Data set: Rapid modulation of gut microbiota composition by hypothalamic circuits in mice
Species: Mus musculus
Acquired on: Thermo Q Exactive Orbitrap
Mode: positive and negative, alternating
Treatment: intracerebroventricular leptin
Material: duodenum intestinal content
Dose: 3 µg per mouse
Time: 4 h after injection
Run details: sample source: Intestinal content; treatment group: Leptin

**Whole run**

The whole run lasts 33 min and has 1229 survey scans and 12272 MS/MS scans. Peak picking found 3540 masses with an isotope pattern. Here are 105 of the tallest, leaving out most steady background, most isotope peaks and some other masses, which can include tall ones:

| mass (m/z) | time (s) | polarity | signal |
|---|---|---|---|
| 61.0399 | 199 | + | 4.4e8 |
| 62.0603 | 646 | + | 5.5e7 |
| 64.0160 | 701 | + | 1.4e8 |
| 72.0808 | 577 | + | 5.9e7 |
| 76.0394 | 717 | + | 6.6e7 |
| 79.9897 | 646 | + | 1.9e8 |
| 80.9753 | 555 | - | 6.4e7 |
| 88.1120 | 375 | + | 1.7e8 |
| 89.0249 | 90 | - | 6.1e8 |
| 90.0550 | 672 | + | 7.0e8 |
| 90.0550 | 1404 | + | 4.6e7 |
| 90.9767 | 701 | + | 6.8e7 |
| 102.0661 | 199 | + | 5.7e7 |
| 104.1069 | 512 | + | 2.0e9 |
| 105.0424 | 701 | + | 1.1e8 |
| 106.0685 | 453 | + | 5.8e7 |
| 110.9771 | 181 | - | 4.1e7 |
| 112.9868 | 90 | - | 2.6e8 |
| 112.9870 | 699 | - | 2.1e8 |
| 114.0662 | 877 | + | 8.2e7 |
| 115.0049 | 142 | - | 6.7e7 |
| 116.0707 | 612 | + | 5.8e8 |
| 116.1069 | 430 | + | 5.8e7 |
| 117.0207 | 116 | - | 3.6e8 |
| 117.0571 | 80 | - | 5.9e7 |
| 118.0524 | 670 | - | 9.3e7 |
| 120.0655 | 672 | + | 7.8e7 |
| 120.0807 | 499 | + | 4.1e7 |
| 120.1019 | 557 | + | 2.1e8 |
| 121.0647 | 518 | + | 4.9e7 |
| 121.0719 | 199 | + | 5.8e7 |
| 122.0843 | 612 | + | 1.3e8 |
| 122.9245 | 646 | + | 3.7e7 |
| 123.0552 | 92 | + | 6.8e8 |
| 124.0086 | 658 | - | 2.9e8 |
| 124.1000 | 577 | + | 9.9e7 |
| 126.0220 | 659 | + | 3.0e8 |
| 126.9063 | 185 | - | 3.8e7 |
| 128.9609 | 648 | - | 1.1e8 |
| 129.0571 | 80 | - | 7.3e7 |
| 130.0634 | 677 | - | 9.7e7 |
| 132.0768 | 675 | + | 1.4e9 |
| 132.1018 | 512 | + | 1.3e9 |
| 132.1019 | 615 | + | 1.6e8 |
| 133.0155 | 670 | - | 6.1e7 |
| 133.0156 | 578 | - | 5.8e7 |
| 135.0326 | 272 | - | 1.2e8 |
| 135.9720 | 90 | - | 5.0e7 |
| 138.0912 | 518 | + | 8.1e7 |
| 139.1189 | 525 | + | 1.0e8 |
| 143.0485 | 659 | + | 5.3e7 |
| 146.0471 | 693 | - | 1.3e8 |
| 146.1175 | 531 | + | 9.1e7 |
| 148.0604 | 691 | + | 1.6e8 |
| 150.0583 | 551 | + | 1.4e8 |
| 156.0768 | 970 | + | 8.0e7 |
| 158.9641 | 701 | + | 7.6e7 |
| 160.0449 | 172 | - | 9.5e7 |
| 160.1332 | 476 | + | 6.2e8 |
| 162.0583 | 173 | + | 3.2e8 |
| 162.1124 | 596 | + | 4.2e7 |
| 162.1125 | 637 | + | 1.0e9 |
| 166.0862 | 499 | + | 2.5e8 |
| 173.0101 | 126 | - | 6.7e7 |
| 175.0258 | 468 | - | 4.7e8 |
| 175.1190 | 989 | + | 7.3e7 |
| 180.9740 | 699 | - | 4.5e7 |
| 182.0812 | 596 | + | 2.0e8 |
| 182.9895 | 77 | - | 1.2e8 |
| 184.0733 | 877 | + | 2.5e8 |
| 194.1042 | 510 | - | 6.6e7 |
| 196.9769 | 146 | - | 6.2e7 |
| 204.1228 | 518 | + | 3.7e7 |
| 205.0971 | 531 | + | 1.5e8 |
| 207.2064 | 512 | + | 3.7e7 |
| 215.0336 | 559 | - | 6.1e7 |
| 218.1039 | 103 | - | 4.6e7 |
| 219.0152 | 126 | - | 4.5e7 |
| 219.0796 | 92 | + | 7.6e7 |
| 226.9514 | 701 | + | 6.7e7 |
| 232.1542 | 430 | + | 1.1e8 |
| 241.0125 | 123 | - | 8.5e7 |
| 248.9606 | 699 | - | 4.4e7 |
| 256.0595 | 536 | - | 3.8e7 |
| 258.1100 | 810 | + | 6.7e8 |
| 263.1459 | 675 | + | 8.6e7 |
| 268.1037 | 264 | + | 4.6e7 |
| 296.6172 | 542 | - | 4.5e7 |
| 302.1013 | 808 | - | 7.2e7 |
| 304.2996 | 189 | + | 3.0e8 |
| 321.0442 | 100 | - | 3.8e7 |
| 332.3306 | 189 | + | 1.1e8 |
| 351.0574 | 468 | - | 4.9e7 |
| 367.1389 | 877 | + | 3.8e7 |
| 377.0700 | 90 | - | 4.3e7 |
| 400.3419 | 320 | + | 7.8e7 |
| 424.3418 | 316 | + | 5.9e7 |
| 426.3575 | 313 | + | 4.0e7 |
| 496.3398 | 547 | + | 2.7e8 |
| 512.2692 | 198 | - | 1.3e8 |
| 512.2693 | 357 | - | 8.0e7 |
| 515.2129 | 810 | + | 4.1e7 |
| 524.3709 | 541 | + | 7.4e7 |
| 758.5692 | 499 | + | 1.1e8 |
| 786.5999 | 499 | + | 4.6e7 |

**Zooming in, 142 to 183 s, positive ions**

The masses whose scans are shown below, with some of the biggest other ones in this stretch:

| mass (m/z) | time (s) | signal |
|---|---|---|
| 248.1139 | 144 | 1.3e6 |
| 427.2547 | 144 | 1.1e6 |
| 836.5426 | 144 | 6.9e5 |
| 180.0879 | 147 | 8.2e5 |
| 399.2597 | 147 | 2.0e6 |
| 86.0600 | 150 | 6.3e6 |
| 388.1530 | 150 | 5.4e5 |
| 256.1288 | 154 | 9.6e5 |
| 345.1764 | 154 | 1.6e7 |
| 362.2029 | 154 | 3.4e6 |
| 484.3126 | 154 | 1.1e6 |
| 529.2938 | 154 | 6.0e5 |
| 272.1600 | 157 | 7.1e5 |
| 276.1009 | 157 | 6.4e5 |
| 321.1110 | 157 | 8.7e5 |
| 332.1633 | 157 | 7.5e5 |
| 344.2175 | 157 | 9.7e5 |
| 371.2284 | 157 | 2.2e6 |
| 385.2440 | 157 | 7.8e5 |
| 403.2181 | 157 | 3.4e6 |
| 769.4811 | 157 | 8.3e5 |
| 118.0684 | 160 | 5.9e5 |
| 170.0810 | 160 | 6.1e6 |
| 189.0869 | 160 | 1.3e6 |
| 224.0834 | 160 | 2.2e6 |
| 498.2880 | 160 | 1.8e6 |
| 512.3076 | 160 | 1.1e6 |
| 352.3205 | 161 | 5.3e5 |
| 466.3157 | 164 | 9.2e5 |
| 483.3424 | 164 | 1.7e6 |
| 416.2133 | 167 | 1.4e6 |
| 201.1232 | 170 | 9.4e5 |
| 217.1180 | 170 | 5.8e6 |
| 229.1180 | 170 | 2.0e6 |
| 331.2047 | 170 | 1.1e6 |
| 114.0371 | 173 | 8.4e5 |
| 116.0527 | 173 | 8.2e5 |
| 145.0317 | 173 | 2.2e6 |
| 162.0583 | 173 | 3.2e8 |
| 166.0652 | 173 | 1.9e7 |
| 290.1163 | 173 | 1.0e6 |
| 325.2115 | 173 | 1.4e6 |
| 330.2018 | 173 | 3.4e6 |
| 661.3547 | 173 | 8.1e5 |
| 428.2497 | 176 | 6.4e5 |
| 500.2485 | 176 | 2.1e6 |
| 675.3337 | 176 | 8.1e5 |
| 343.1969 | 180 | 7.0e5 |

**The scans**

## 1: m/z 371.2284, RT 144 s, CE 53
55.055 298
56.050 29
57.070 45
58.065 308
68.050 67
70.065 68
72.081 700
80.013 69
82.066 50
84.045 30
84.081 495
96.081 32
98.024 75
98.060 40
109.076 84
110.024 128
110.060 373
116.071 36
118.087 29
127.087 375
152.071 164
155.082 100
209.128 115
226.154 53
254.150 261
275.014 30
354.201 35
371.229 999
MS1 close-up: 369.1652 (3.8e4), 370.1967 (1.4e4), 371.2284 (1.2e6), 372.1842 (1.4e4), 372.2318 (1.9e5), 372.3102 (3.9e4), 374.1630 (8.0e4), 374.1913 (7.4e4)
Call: Ion C17H31N4O5+; neutral C17H30N4O5, RDBE 5; structure open.
Peaks: 55.055: C4H7+; 56.050: C3H6N+; 57.070: C4H9+; 58.065: C3H8N+; 68.050: C4H6N+; 70.065: C4H8N+; 72.081: C4H10N+; 80.013: C4H2NO+; 82.066: C5H8N+; 84.045: C4H6NO+; 84.081: C5H10N+; 96.081: C6H10N+; 98.024: C4H4NO2+; 98.060: C5H8NO+; 109.076: C6H9N2+; 110.024: C5H4NO2+; 110.060: C6H8NO+; 116.071: C5H10NO2+; 118.087: C5H12NO2+; 127.087: C6H11N2O+; 152.071: C8H10NO2+; 155.082: C7H11N2O2+; 209.128: C11H17N2O2+ (loss of C6H14N2O3); 226.154: C11H20N3O2+ (loss of C6H11NO3); 254.150: C12H20N3O3+ (loss of C5H11NO2); 371.229: C17H31N4O5+ (precursor)

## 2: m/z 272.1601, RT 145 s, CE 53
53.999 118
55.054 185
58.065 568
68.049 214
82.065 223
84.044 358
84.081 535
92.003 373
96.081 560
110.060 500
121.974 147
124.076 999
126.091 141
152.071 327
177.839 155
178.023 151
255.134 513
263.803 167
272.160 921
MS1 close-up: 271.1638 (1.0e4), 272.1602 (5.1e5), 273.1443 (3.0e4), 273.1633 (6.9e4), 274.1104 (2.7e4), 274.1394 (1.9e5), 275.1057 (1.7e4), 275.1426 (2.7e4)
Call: Ion formula probably C12H22N3O4+. (p = 0.76).
Peaks: 55.054: C4H7+; 58.065: C3H8N+; 68.049: C4H6N+; 82.065: C5H8N+ (loss of C7H14N2O4); 84.044: C4H6NO+ (loss of C8H16N2O3); 84.081: C5H10N+ (loss of C7H12N2O4); 96.081: C6H10N+ (loss of C6H12N2O4); 110.060: C6H8NO+ (loss of C6H14N2O3); 124.076: C7H10NO+ (loss of C5H12N2O3); 126.091: C7H12NO+ (loss of C5H10N2O3); 152.071: C8H10NO2+ (loss of C4H12N2O2); 255.134: C12H19N2O4+ (loss of NH3); 272.160: C12H22N3O4+ (precursor)

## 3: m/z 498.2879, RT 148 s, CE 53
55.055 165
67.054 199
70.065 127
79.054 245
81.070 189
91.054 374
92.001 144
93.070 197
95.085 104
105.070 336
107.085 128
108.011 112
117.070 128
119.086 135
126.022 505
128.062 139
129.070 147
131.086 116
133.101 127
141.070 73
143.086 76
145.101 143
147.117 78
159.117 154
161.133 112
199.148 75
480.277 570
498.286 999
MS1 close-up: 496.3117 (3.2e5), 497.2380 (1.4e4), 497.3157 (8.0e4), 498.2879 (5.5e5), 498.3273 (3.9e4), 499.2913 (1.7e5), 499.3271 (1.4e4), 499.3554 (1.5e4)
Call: Ion formula C26H44NO6S+; adduct and structure open. (p = 1.00). Likely class: Steroids and steroid derivatives.
Peaks: 55.055: C4H7+; 67.054: C5H7+; 70.065: C4H8N+; 79.054: C6H7+; 81.070: C6H9+; 91.054: C7H7+; 93.070: C7H9+; 95.085: C7H11+; 105.070: C8H9+; 107.085: C8H11+; 108.011: C2H6NO2S+; 117.070: C9H9+; 119.086: C9H11+; 126.022: C2H8NO3S+; 128.062: C10H8+•; 129.070: C10H9+; 131.086: C10H11+; 133.101: C10H13+; 141.070: C11H9+; 143.086: C11H11+; 145.101: C11H13+; 147.117: C11H15+; 159.117: C12H15+; 161.133: C12H17+; 199.148: C15H19+; 480.277: C26H42NO5S+ (loss of H2O); 498.286: C26H44NO6S+ (precursor)

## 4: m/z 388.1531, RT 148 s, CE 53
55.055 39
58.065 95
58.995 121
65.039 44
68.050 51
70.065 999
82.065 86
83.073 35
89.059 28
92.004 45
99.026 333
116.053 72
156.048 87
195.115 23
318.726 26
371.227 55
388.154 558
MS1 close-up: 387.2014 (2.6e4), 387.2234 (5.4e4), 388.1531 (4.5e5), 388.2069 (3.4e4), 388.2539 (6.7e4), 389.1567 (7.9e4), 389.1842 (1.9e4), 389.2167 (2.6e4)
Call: Formula candidates: C16H26N3O6S+, score 0.22. Fragments with one fitting formula: 82.065 C5H8N+, 70.065 C4H8N+, 68.050 C4H6N+, 58.065 C3H8N+.

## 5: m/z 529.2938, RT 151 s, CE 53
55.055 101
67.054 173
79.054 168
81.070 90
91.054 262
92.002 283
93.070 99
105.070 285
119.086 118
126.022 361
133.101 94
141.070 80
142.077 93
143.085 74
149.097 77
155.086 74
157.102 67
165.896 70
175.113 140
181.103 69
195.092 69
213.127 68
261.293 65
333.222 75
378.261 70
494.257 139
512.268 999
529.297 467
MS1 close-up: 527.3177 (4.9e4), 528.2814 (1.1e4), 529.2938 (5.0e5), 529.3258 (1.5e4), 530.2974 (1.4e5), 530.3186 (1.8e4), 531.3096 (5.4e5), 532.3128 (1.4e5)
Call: Ion formula probably C26H45N2O7S+. The call may need more than this one scan. (p = 0.80).
Peaks: 55.055: C4H7+; 67.054: C5H7+; 79.054: C6H7+; 81.070: C6H9+; 91.054: C7H7+; 93.070: C7H9+; 105.070: C8H9+; 119.086: C9H11+; 126.022: C2H8NO3S+; 133.101: C10H13+; 141.070: C11H9+; 143.085: C11H11+; 149.097: C10H13O+; 155.086: C12H11+; 157.102: C12H13+; 175.113: C12H15O+; 195.092: C13H11N2+; 213.127: C15H17O+; 333.222: C24H29O+; 494.257: C26H40NO6S+ (loss of H2O + NH3); 512.268: C26H42NO7S+ (loss of NH3); 529.297: C26H45N2O7S+ (precursor)

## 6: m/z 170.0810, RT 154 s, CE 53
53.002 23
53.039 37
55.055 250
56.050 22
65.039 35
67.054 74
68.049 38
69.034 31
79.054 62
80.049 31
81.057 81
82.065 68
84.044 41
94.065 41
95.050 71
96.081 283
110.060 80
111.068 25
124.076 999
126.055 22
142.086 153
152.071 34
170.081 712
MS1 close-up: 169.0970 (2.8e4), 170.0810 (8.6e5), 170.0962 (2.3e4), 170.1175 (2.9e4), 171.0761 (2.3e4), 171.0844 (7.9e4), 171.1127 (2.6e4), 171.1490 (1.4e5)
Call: Ion formula C8H12NO3+; adduct and structure open. (p = 1.00).
Peaks: 55.055: C4H7+ (loss of C4H5NO3); 67.054: C5H7+ (loss of C3H5NO3); 79.054: C6H7+ (loss of C2H5NO3); 82.065: C5H8N+ (loss of C3H4O3); 84.044: C4H6NO+ (loss of C4H6O2); 94.065: C6H8N+ (loss of C2H4O3); 95.050: C6H7O+ (loss of C2H5NO2); 96.081: C6H10N+ (loss of C2H2O3); 110.060: C6H8NO+ (loss of C2H4O2); 124.076: C7H10NO+ (loss of CH2O2); 142.086: C7H12NO2+ (loss of CO); 170.081: C8H12NO3+ (precursor)

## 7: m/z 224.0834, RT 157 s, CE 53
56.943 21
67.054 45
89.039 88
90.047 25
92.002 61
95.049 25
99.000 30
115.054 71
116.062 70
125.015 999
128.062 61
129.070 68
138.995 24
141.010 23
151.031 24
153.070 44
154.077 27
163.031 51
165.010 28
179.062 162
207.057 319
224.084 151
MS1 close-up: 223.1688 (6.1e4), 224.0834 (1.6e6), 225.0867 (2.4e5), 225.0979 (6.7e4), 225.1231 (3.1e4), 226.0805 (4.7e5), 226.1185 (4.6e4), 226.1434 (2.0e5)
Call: Level 3: C12H14ClNO | [M+H]+ | Norketamine or isomer | NC1(c2ccccc2Cl)CCCCC1=O. Belongs to Benzene and substituted derivatives.
Peaks: 67.054: C5H7+ (loss of C7H8ClNO); 95.049: C6H7O+ (loss of C6H8ClN); 115.054: C9H7+ (loss of C3H8ClNO); 125.015: C7H6Cl+ (loss of C5H9NO); 129.070: C10H9+ (loss of C2H6ClNO); 138.995: C7H4ClO+ (loss of C5H11N); 141.010: C7H6ClO+ (loss of C5H9N); 151.031: C9H8Cl+ (loss of C3H7NO); 163.031: C10H8Cl+ (loss of C2H7NO); 165.010: C9H6ClO+ (loss of C3H9N); 179.062: C11H12Cl+ (loss of CH3NO); 207.057: C12H12ClO+ (loss of NH3); 224.084: C12H15ClNO+ (precursor)

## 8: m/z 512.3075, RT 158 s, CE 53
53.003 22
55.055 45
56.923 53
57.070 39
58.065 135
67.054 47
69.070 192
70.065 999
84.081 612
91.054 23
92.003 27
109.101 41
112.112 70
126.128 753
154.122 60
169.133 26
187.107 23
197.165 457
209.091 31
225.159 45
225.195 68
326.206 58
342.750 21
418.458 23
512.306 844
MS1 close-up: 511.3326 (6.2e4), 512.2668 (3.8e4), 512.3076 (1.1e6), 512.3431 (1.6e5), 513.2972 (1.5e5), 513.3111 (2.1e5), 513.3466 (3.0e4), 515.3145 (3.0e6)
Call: Fragments with one fitting formula: 126.128 C8H16N+, 112.112 C7H14N+, 84.081 C5H10N+, 70.065 C4H8N+, 69.070 C5H9+, 58.065 C3H8N+.

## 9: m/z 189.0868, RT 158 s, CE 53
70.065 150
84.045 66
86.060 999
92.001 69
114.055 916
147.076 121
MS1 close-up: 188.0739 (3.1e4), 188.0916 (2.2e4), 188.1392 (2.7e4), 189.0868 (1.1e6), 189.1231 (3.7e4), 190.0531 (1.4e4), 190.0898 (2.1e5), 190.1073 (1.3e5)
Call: Ion C7H13N2O4+, likely [M+H]+ of C7H12N2O4; structure open. (p = 1.00). Likely class: Carboxylic acids and derivatives.
Possible structures for C7H12N2O4 [M+H]+ (probability): 2-[[(2R)-2-acetamidopropanoyl]amino]acetic acid, CC(=O)NC(C)C(=O)NCC(=O)O, p=16%; none of these, p=84%
Peaks: 70.065: C4H8N+ (loss of C3H5NO4); 84.045: C4H6NO+ (loss of C3H7NO3); 86.060: C4H8NO+ (loss of C3H5NO3); 114.055: C5H8NO2+ (loss of C2H5NO2); 147.076: C5H11N2O3+ (loss of C2H2O)

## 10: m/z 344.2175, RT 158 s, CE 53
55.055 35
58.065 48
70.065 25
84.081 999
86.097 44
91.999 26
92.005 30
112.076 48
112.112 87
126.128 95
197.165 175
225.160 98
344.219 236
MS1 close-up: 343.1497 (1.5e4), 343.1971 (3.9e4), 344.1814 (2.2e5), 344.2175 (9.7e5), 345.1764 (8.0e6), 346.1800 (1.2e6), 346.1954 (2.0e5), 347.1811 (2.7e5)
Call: Formula candidates: C16H30N3O5+, score 0.88. The first would be C16H29N3O5 as [M+H]+. Under C16H30N3O5+: peaks explained: 225.160 C12H21N2O2+, 197.165 C11H21N2O+, 126.128 C8H16N+, 112.112 C7H14N+, 112.076 C6H10NO+, 86.097 C5H12N+, 84.081 C5H10N+, 58.065 C3H8N+.

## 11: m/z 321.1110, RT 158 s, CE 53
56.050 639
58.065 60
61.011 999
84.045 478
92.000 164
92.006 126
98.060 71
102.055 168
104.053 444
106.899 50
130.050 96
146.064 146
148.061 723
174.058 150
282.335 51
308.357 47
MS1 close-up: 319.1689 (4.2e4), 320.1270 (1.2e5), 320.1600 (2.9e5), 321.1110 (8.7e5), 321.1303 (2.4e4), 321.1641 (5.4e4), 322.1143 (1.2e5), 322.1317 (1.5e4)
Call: Ion C12H21N2O6S+, likely [M+H]+ of C12H20N2O6S; structure open. (p = 0.98). Likely class: Carboxylic acids and derivatives.
Possible structures for C12H20N2O6S [M+H]+ (probability): CSCCC(NC(C)=O)C(=O)NC(CCC(=O)O)C(=O)O (in silico), p=23%; none of these, p=77%
Peaks: 56.050: C3H6N+; 58.065: C3H8N+; 61.011: C2H5S+; 84.045: C4H6NO+; 92.000: C4N2O+•; 98.060: C5H8NO+; 102.055: C4H8NO2+; 104.053: C4H10NS+; 130.050: C5H8NO3+ (loss of C7H13NO3S); 146.064: C6H12NOS+ (loss of C6H9NO5); 148.061: C5H10NO4+ (loss of C7H11NO2S); 174.058: C7H12NO2S+ (loss of C5H9NO4)

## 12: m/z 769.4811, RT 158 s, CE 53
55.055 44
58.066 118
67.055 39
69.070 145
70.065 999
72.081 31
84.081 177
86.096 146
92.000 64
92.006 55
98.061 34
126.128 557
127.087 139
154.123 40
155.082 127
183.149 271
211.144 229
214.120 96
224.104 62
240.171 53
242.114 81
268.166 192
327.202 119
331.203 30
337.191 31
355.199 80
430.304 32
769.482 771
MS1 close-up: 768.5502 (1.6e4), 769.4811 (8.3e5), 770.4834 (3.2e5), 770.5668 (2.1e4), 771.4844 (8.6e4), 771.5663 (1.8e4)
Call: Fragments with one fitting formula: 155.082 C7H11N2O2+, 127.087 C6H11N2O+, 126.128 C8H16N+, 86.096 C5H12N+, 84.081 C5H10N+, 70.065 C4H8N+, 69.070 C5H9+, 58.066 C3H8N+.

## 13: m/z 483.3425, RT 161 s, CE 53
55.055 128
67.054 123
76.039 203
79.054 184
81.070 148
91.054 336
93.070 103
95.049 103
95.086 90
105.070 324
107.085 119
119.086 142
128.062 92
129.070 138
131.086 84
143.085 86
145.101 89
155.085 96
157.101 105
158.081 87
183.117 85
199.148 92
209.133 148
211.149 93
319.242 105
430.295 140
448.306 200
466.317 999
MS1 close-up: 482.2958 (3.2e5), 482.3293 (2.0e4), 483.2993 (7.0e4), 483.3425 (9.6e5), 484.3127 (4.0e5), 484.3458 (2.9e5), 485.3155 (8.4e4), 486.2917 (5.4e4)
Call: Likely glycocholic acid, CC(CCC(=O)NCC(=O)O)C1CCC2C3C(O)CC4CC(O)CCC4(C)C3CC(O)C12C or a close isomer (C26H43NO6, [M+NH4]+). (p = 0.82). Likely class: Steroids and steroid derivatives.
Possible structures for C26H43NO6 [M+NH4]+ (probability): glycocholic acid, CC(CCC(=O)NCC(=O)O)C1CCC2C3C(O)CC4CC(O)CCC4(C)C3CC(O)C12C, p=16%; CC(CCC(=O)O)C1CCC2C3C(O)CC4CC(NCC(=O)O)CCC4(C)C3CC(O)C12C, p=15%; glycohyocholic acid, CC(CCC(=O)NCC(=O)O)C1CCC2C3C(O)C(O)C4CC(O)CCC4(C)C3CCC12C, p=3%; none of these, p=66%
Peaks: 55.055: C4H7+; 67.054: C5H7+; 76.039: C2H6NO2+; 79.054: C6H7+; 81.070: C6H9+; 91.054: C7H7+; 93.070: C7H9+; 95.049: C6H7O+; 95.086: C7H11+; 105.070: C8H9+; 107.085: C8H11+; 119.086: C9H11+; 129.070: C10H9+; 131.086: C10H11+; 143.085: C11H11+; 145.101: C11H13+; 155.085: C12H11+; 157.101: C12H13+; 158.081: C7H12NO3+; 183.117: C14H15+; 199.148: C15H19+; 209.133: C16H17+; 211.149: C16H19+; 319.242: C24H31+; 430.295: C26H40NO4+ (loss of 2 H2O + NH3); 448.306: C26H42NO5+ (loss of H2O + NH3); 466.317: C26H44NO6+ (loss of NH3)

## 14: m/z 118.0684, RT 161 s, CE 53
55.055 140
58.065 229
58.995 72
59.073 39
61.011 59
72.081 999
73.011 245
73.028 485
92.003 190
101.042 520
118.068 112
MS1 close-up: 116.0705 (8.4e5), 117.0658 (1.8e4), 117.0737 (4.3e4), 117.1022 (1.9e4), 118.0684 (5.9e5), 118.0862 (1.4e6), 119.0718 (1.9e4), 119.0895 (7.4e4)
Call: Ion C5H12NS+, likely [M+H]+ of C5H11NS; structure open. (p = 0.96).
Peaks: 55.055: C4H7+ (loss of CH5NS); 58.065: C3H8N+ (loss of C2H4S); 58.995: C2H3S+ (loss of C3H9N); 61.011: C2H5S+ (loss of C3H7N); 72.081: C4H10N+ (loss of CH2S); 73.011: C3H5S+ (loss of C2H7N); 101.042: C5H9S+ (loss of NH3); 118.068: C5H12NS+ (precursor)

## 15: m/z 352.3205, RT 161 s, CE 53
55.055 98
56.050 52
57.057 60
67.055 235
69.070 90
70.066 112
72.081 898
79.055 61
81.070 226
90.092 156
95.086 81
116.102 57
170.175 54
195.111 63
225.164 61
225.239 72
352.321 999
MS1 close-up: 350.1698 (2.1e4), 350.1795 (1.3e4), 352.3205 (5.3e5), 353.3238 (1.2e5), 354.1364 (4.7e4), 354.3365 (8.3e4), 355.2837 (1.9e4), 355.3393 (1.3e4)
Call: Ion formula C22H42NO2+; adduct and structure open. (p = 1.00). Likely class: Fatty Acyls. Possibly formed in the source.
Peaks: 55.055: C4H7+; 56.050: C3H6N+; 67.055: C5H7+; 69.070: C5H9+; 70.066: C4H8N+; 72.081: C4H10N+; 79.055: C6H7+; 81.070: C6H9+; 90.092: C4H12NO+; 95.086: C7H11+; 352.321: C22H42NO2+ (precursor)

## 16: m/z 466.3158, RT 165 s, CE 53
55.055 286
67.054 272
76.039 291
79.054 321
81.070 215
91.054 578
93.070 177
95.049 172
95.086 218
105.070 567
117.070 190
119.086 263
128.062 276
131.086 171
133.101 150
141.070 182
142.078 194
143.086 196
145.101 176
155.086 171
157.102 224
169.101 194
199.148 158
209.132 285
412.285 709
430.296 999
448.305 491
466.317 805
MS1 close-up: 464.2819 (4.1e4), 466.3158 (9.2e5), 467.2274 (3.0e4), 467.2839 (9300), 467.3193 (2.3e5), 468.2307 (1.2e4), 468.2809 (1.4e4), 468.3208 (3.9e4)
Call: Comes out with scan 13, and the two masses fit one molecule, C26H43NO6, as [M+NH4]+ there and [M+H]+ here. Level 3: C26H43NO6 | [M+H]+ | glycocholic acid or isomer | CC(CCC(=O)NCC(=O)O)C1CCC2C3C(O)CC4CC(O)CCC4(C)C3CC(O)C12C. Belongs to Lipids and lipid-like molecules > Steroids and steroid derivatives.
Peaks: 55.055: C4H7+; 67.054: C5H7+; 76.039: C2H6NO2+; 79.054: C6H7+; 81.070: C6H9+; 91.054: C7H7+; 93.070: C7H9+; 95.086: C7H11+; 105.070: C8H9+; 119.086: C9H11+; 131.086: C10H11+; 133.101: C10H13+; 143.086: C11H11+; 145.101: C11H13+; 155.086: C12H11+; 157.102: C12H13+; 169.101: C13H13+; 199.148: C15H19+; 209.132: C16H17+; 412.285: C26H38NO3+ (loss of 3 H2O); 430.296: C26H40NO4+ (loss of 2 H2O); 448.305: C26H42NO5+ (loss of H2O); 466.317: C26H44NO6+ (precursor)

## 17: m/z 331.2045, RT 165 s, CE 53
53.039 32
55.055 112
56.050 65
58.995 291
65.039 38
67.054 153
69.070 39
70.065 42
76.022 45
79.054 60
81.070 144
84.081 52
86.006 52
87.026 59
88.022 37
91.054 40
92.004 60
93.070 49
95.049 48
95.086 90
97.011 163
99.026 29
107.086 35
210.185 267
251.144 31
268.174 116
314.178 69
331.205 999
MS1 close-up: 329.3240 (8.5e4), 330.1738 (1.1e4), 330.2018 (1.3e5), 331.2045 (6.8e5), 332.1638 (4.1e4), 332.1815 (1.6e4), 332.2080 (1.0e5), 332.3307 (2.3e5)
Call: Ion C16H31N2O3S+, likely [M+H]+ of C16H30N2O3S; structure open. (p = 0.80).
Peaks: 53.039: C4H5+; 55.055: C4H7+; 56.050: C3H6N+; 58.995: C2H3S+; 65.039: C5H5+; 67.054: C5H7+; 69.070: C5H9+; 70.065: C4H8N+; 76.022: C2H6NS+; 79.054: C6H7+; 81.070: C6H9+; 84.081: C5H10N+; 86.006: C3H4NS+; 87.026: C4H7S+; 88.022: C3H6NS+; 91.054: C7H7+; 93.070: C7H9+; 95.049: C6H7O+; 95.086: C7H11+; 97.011: C5H5S+; 99.026: C5H7S+; 107.086: C8H11+; 210.185: C13H24NO+ (loss of C3H7NO2S); 268.174: C15H26NOS+ (loss of CH5NO2); 314.178: C16H28NO3S+ (loss of NH3); 331.205: C16H31N2O3S+ (precursor)

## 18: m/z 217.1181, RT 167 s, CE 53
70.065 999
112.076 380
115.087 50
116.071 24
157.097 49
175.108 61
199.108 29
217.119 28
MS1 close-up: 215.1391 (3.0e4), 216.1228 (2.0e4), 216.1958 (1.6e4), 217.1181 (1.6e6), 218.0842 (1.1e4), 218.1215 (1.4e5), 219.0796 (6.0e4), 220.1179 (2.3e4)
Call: [M+H]+, C9H16N2O4, CC(=O)NCCCC(NC(C)=O)C(=O)O, 2,5-Bis(acetylamino)pentanoic acid [level 2]. (Carboxylic acids and derivatives).
Peaks: 70.065: C4H8N+ (loss of C5H9NO4); 112.076: C6H10NO+ (loss of C3H7NO3); 115.087: C5H11N2O+ (loss of C4H6O3); 116.071: C5H10NO2+ (loss of C4H7NO2); 157.097: C7H13N2O2+ (loss of C2H4O2); 175.108: C7H15N2O3+ (loss of C2H2O); 199.108: C9H15N2O3+ (loss of H2O); 217.119: C9H17N2O4+ (precursor)

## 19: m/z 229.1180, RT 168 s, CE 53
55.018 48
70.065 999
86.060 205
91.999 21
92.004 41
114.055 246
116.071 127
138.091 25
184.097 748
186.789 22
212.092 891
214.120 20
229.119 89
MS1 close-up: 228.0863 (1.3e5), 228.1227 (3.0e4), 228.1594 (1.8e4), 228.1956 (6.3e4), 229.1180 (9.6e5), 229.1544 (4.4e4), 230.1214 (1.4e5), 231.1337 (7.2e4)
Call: Ion C10H17N2O4+, likely [M+H]+ of C10H16N2O4; structure open. (p = 0.99). Likely class: Carboxylic acids and derivatives.
Possible structures for C10H16N2O4 [M+H]+ (probability): NC(=O)CCCC(=O)N1CCCC1C(=O)O (in silico), p=21%; none of these, p=79%
Peaks: 55.018: C3H3O+ (loss of C7H14N2O3); 70.065: C4H8N+ (loss of C6H9NO4); 86.060: C4H8NO+ (loss of C6H9NO3); 114.055: C5H8NO2+ (loss of C5H9NO2); 116.071: C5H10NO2+ (loss of C5H7NO2); 184.097: C9H14NO3+ (loss of CH3NO); 212.092: C10H14NO4+ (loss of NH3); 229.119: C10H17N2O4+ (precursor)

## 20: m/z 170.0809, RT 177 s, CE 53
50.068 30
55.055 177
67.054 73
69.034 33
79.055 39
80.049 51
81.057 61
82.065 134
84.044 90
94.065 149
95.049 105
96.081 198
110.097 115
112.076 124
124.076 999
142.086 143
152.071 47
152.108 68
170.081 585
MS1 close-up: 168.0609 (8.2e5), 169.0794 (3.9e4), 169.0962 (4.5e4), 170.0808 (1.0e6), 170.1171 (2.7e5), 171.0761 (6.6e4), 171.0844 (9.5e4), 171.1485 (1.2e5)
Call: Ion formula C8H12NO3+; adduct and structure open. (p = 1.00).
Peaks: 55.055: C4H7+ (loss of C4H5NO3); 67.054: C5H7+ (loss of C3H5NO3); 80.049: C5H6N+ (loss of C3H6O3); 82.065: C5H8N+ (loss of C3H4O3); 84.044: C4H6NO+ (loss of C4H6O2); 94.065: C6H8N+ (loss of C2H4O3); 95.049: C6H7O+ (loss of C2H5NO2); 96.081: C6H10N+ (loss of C2H2O3); 112.076: C6H10NO+ (loss of C2H2O2); 124.076: C7H10NO+ (loss of CH2O2); 142.086: C7H12NO2+ (loss of CO); 152.071: C8H10NO2+ (loss of H2O); 170.081: C8H12NO3+ (precursor)

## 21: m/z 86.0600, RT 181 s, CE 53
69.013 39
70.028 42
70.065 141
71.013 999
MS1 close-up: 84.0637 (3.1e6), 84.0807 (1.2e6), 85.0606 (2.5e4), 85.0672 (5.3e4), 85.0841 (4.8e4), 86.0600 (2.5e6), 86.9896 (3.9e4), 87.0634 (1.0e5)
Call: Ion formula probably C4H8NO+. Some main peaks are unassigned, so the spectrum may be mixed.

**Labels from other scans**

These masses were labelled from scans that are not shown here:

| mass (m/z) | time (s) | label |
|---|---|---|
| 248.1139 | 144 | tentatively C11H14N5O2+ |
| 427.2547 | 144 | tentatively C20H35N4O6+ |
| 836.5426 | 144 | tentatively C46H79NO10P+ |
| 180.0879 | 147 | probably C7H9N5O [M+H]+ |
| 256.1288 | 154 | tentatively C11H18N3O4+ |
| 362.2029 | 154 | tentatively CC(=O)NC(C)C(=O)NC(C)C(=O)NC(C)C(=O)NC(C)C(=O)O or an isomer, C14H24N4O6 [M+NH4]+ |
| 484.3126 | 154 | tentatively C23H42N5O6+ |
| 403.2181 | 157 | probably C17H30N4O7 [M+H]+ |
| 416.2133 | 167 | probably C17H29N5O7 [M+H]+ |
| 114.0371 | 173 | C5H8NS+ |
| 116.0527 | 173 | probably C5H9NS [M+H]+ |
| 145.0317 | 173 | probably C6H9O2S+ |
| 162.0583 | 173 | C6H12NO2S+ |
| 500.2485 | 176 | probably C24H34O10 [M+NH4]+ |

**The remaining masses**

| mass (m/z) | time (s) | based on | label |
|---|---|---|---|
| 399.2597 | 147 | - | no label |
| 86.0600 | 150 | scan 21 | tentatively C4H8NO+ (the spectrum may be mixed) |
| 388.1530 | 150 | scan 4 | no label |
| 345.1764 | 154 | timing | probably [M+H]+ of the molecule that gives 362.2029 (C14H24N4O6) |
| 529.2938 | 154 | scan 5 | tentatively C26H45N2O7S+ |
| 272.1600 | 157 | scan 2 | tentatively C12H22N3O4+ |
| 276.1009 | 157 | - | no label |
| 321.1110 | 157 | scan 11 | probably C12H20N2O6S [M+H]+ |
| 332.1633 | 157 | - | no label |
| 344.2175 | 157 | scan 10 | no label |
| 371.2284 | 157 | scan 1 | C17H31N4O5+ |
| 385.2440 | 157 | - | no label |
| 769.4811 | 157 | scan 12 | no label |
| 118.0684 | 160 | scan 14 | probably C5H11NS [M+H]+ |
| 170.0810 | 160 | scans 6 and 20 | C8H12NO3+ |
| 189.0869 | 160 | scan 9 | probably C7H12N2O4 [M+H]+ |
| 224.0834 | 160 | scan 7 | tentatively Norketamine or an isomer, C12H14ClNO [M+H]+ |
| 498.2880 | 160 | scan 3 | C26H44NO6S+ |
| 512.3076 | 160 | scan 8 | no label |
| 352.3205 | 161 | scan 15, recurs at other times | C22H42NO2+ (perhaps background, or a peak's tail) |
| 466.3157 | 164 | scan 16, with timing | probably [M+H]+ of the molecule that gives 483.3424 (likely glycocholic acid or an isomer) |
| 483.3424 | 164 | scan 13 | likely glycocholic acid or an isomer, C26H43NO6 [M+NH4]+ |
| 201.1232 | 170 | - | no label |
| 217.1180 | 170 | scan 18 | putatively 2,5-Bis(acetylamino)pentanoic acid, C9H16N2O4 [M+H]+ |
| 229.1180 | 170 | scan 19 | probably C10H16N2O4 [M+H]+ |
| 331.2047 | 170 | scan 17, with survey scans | probably an isotope peak of 330.2018, and not the ion that its scan alone suggests |
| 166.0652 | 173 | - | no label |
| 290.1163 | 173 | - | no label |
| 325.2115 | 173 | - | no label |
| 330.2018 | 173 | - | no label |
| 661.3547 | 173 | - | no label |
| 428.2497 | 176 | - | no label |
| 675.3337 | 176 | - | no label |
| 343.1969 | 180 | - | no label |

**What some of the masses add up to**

- At 154 s, 2 masses probably come from one molecule, tentatively CC(=O)NC(C)C(=O)NC(C)C(=O)NC(C)C(=O)NC(C)C(=O)O or an isomer (C14H24N4O6): 362.2029 [M+NH4]+ and 345.1764 [M+H]+.
- At 164 s, 2 masses probably come from one molecule, likely glycocholic acid or an isomer (C26H43NO6): 483.3424 [M+NH4]+ and 466.3157 [M+H]+.